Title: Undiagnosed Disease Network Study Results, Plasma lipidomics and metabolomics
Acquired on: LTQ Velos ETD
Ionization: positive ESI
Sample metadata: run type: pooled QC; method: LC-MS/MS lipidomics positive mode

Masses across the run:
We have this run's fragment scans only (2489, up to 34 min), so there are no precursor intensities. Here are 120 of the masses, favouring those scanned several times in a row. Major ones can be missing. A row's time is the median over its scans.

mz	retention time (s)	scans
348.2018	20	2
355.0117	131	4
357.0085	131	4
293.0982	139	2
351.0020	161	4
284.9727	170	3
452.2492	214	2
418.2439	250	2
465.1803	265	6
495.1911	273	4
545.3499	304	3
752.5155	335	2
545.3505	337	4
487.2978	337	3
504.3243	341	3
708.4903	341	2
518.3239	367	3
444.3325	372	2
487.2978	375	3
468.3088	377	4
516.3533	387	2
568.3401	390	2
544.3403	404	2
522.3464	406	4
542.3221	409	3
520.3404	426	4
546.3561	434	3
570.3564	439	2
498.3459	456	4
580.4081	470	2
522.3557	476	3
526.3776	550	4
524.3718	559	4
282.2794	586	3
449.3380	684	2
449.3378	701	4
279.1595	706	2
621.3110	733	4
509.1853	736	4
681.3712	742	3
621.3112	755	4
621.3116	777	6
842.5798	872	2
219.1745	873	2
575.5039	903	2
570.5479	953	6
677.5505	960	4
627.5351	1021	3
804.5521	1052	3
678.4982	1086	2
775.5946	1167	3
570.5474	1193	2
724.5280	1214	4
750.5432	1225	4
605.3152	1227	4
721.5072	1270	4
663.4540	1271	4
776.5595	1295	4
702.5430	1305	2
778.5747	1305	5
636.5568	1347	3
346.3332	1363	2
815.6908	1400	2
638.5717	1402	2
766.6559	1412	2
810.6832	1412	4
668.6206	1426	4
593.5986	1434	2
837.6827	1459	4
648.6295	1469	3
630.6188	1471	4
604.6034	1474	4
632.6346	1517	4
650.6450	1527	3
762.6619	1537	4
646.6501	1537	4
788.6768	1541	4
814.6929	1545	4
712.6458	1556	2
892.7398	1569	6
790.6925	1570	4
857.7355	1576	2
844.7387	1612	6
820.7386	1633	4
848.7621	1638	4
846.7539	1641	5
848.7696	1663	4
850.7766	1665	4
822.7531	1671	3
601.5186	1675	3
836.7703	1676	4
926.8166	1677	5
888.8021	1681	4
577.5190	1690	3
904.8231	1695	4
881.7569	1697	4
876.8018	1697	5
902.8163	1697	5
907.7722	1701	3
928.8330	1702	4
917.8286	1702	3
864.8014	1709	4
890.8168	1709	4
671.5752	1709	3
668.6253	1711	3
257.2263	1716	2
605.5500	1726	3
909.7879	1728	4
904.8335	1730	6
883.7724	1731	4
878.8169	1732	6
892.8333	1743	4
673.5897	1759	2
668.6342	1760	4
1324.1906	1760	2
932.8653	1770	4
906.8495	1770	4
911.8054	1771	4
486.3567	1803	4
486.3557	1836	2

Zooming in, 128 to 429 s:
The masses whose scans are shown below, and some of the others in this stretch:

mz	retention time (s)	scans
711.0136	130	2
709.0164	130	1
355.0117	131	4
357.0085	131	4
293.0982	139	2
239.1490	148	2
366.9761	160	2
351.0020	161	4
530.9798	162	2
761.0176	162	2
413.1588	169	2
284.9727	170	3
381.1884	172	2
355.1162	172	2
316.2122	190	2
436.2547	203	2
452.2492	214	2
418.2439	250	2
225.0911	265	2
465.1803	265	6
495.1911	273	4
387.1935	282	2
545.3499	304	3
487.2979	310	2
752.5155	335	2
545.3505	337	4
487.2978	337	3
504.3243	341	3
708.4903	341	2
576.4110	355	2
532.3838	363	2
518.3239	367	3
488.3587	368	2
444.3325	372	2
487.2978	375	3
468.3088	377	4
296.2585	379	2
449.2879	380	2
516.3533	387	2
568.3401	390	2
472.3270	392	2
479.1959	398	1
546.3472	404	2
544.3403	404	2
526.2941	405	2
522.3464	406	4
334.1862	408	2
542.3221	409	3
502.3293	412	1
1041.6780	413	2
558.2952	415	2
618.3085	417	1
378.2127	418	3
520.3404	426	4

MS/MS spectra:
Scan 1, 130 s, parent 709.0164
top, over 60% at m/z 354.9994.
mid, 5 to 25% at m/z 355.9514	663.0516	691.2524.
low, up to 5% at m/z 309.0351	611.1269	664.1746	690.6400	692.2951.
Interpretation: Formula candidates: C27H17O23+, score 0.20.

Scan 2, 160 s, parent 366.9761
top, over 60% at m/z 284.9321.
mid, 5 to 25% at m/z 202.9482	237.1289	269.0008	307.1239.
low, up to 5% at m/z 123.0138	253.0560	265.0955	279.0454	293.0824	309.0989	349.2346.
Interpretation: Reads as salt cluster ion (C6H12O10PNa4+). A better scan would help confirm this. Confidence 0.70.

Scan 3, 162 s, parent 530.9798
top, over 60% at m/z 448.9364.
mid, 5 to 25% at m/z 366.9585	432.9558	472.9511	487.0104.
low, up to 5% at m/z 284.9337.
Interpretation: Reads as inorganic or metal-containing ion. Confidence 0.65.

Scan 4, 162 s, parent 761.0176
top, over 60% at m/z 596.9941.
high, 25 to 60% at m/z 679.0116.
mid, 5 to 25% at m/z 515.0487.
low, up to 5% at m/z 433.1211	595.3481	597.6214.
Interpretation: Reads as salt cluster ion (C18H27O18Na10+). A better scan would help confirm this. Confidence 0.84.

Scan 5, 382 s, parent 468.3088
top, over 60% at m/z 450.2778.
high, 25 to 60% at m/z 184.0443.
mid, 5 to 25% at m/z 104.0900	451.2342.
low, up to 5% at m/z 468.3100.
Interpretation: Composition C22H47NO7P+; not identified further. A better scan would help confirm this.

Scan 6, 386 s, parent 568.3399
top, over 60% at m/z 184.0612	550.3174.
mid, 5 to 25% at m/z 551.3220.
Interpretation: Ion formula probably C30H51NO7P+. A better scan would help confirm this. Much of the strong signal is not assigned to this ion.

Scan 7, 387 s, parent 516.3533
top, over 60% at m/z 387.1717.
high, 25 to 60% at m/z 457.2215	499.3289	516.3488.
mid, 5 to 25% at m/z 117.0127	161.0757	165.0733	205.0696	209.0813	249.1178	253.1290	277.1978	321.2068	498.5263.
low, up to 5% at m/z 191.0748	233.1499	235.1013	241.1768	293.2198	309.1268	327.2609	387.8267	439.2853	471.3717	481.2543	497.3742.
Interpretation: Composition C27H50NO8+; not identified further. A better scan would help confirm this. Much of the strong signal is not assigned to this ion.

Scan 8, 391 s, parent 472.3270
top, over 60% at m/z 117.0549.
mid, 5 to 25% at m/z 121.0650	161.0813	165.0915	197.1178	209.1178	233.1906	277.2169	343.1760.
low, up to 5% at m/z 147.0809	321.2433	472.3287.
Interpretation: C25H46NO7+; most likely C25H42O7 as [M+NH4]+. No structure assigned. Confidence 0.99. Likely class: Benzene and substituted derivatives.
Possible structures for C25H42O7 [M+NH4]+ (probability): COC(=O)COCCOCCOCCOCCOc1ccc(C(C)(C)CC(C)(C)C)cc1 (in silico) 0.21 | CCCCCCCCc1ccc(OCCOCCOCCOCCOCC(=O)OC)cc1 0.04 | other 0.75
Annotated peaks: 472.3287 C25H46NO7+ (precursor) | 343.1760 C17H27O7+ | 277.2169 C18H29O2+ | 233.1906 C16H25O+ | 209.1178 C12H17O3+ | 197.1178 C11H17O3+ | 165.0915 C10H13O2+ | 161.0813 C7H13O4+ | 121.0650 C8H9O+ | 117.0549 C5H9O3+

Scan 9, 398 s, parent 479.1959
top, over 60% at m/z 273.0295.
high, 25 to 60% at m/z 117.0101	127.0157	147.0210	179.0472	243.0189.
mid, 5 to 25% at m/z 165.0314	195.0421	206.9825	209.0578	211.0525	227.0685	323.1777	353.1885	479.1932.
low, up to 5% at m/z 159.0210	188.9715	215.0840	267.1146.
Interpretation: C21H37O8P2+; most likely C21H36O8P2 as [M+H]+. No structure assigned. Confidence 0.81.
Possible structures for C21H36O8P2 [M+H]+ (probability): COP(=O)(OC)OCC1(CO)COP(Oc2ccc(C(C)(C)C)cc2C(C)(C)C)OC1 (in silico) 0.13 | other 0.87
Annotated peaks: 479.1932 C21H37O8P2+ (precursor) | 353.1885 C19H30O4P+ | 323.1777 C18H28O3P+ | 273.0295 C7H15O7P2+ | 243.0189 C6H13O6P2+ | 211.0525 C10H12O3P+ | 209.0578 C7H14O5P+ | 206.9825 C2H9O7P2+ | 195.0421 C6H12O5P+ | 179.0472 C6H12O4P+ | 165.0314 C5H10O4P+ | 147.0210 C5H8O3P+ | 127.0157 C2H8O4P+

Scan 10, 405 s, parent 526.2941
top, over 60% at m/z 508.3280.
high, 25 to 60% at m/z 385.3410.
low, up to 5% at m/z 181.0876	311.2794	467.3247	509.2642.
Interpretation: Composition C27H45NO7P+; not identified further. A better scan would help confirm this.

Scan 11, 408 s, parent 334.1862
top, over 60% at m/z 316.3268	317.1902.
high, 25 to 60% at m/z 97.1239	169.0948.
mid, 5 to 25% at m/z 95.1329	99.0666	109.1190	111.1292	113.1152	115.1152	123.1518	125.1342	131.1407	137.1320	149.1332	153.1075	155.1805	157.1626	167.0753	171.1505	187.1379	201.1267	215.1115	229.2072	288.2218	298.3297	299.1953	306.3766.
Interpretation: Composition C15H28NO7+; not identified further. A better scan would help confirm this.

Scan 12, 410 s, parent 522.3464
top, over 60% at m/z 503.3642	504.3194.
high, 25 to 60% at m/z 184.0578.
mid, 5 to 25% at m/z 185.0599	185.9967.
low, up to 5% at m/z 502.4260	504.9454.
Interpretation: Composition C26H51NO7P+; not identified further. The selected precursor is its M+2 isotope peak.

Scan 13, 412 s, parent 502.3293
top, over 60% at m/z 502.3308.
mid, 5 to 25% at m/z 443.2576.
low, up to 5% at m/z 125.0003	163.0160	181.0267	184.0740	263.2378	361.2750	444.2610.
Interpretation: Ion formula probably C26H49NO6P+. Confidence 0.88.
Annotated peaks: 502.3308 C26H49NO6P+ (precursor) | 443.2576 C23H40O6P+ (loss of C3H9N) | 361.2750 C23H37O3+ | 184.0740 C5H15NO4P+ | 181.0267 C5H10O5P+ | 163.0160 C5H8O4P+ | 125.0003 C2H6O4P+

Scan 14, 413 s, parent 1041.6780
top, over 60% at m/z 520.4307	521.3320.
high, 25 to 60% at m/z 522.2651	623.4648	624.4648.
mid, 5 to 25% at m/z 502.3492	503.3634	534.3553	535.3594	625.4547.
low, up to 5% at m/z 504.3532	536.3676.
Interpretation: Ion formula probably C52H101N2O14P2+. The selected precursor is its M+2 isotope peak.

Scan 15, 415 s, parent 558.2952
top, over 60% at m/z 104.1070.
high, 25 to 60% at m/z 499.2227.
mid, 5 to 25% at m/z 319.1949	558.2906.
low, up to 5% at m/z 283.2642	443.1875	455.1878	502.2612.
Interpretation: Likely the lipid LPC 18:2 (C26H50NO7P, [M+K]+). This ion alone may not settle the call. Confidence 0.74.
Annotated peaks: 558.2906 C26H50KNO7P+ (precursor) | 499.2227 C23H41KO7P+ (loss of C3H9N) | 104.1070 C5H14NO+

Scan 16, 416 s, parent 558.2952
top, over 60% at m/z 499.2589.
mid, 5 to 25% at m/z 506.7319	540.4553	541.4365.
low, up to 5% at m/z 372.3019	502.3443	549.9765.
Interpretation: Likely the lipid LPC 18:2 (C26H50NO7P, [M+K]+). This ion alone may not settle the call. Confidence 0.76.
Annotated peaks: 499.2589 C24H45KO6P+ (loss of C2H5NO)

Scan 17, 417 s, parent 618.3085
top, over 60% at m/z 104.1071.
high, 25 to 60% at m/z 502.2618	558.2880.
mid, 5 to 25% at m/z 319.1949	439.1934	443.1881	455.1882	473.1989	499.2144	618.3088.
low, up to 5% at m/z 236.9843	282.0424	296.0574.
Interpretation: Mass differences fit C2H4O2 to 558.2880. By mass alone: 104.1071 C5H14NO+. Possible markers: 104.1071 (choline).

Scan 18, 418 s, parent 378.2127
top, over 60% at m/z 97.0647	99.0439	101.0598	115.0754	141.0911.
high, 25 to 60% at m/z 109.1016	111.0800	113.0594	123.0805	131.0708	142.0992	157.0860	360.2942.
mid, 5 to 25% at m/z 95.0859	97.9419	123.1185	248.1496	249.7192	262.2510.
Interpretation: Ion formula probably C17H32NO8+. A better scan would help confirm this. Confidence 0.73.
Annotated peaks: 248.1496 C11H22NO5+ | 157.0860 C8H13O3+ | 141.0911 C8H13O2+ | 131.0708 C6H11O3+ | 123.0805 C8H11O+ | 115.0754 C6H11O2+ | 113.0594 C6H9O2+ | 111.0800 C7H11O+ | 109.1016 C8H13+ | 101.0598 C5H9O2+ | 99.0439 C5H7O2+ | 97.0647 C6H9O+ | 95.0859 C7H11+

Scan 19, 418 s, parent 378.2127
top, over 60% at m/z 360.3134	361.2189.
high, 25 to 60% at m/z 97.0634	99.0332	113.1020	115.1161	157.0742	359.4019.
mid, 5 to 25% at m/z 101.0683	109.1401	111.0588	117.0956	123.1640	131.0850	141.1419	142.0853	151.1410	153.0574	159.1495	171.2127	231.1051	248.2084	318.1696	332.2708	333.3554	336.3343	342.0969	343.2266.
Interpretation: Ion formula probably C17H32NO8+. A better scan would help confirm this.

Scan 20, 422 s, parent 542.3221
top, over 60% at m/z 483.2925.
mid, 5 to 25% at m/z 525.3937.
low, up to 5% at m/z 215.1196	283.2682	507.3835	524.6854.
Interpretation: Composition C26H50NNaO7P+; not identified further. A better scan would help confirm this. Much of the strong signal is not assigned to this ion.

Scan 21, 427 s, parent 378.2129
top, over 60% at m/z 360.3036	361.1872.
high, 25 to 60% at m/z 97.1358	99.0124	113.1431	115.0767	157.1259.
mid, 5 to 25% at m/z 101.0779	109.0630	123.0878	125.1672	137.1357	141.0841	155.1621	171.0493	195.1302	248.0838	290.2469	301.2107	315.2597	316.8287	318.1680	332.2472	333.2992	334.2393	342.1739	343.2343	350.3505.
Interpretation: Ion formula probably C17H32NO8+. A better scan would help confirm this.

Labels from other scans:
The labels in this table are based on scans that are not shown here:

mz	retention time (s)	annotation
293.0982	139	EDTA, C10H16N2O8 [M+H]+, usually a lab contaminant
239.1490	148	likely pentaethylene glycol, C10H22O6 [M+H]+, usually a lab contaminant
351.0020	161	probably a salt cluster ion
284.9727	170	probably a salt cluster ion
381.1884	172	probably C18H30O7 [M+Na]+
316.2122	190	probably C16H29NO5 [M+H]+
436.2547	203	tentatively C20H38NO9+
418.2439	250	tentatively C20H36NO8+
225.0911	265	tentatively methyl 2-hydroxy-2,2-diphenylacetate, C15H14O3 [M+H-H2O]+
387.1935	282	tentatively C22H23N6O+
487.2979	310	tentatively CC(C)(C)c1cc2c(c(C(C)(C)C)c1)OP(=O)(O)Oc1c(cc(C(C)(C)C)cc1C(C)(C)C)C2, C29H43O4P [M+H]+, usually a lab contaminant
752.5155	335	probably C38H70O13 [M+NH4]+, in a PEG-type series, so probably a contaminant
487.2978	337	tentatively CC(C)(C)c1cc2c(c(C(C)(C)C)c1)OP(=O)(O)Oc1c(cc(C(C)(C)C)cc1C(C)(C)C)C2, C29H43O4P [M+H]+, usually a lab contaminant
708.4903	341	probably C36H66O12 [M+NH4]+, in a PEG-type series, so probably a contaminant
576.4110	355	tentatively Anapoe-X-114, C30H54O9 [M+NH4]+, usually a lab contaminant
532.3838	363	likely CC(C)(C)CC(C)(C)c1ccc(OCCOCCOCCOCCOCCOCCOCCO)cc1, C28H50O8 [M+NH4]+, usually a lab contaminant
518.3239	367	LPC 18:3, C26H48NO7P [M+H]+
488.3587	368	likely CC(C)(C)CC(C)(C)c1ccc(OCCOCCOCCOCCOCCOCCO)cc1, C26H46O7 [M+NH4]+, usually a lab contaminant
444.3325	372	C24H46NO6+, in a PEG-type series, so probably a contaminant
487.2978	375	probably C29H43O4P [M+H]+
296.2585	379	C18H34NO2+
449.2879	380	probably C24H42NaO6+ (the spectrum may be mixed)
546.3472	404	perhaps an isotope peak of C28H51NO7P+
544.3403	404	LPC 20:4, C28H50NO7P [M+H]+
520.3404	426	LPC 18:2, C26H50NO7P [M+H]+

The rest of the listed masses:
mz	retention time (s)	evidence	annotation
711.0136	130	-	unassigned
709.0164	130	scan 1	unassigned
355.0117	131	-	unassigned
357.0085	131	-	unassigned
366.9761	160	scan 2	probably a salt cluster ion
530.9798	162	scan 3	probably an inorganic or metal-containing ion
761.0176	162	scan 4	probably a salt cluster ion
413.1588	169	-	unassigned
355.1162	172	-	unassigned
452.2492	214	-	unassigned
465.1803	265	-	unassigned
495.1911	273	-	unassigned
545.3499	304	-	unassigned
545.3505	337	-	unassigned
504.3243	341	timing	probably [M+NH4]+ of the molecule that gives 487.2978 (C29H43O4P), usually a lab contaminant
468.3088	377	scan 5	probably C22H47NO7P+
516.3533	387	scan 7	probably C27H50NO8+ (the spectrum may be mixed)
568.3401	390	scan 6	tentatively C30H51NO7P+ (the spectrum may be mixed)
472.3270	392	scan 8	probably C25H42O7 [M+NH4]+
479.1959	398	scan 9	probably C21H36O8P2 [M+H]+
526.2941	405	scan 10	probably C27H45NO7P+
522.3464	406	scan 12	perhaps an isotope peak of C26H51NO7P+
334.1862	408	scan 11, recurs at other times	probably C15H28NO7+ (perhaps background, or a peak's tail)
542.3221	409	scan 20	probably C26H50NNaO7P+ (the spectrum may be mixed)
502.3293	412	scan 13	tentatively C26H49NO6P+
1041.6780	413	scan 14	perhaps an isotope peak of C52H101N2O14P2+
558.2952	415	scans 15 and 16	likely LPC 18:2, C26H50NO7P [M+K]+
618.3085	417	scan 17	unassigned
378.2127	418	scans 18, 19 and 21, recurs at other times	tentatively C17H32NO8+ (perhaps background, or a peak's tail)

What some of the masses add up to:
- At 337 s, 2 masses probably come from one molecule, tentatively CC(C)(C)c1cc2c(c(C(C)(C)C)c1)OP(=O)(O)Oc1c(cc(C(C)(C)C)cc1C(C)(C)C)C2 (C29H43O4P), usually a lab contaminant: 487.2978 [M+H]+ and 504.3243 [M+NH4]+.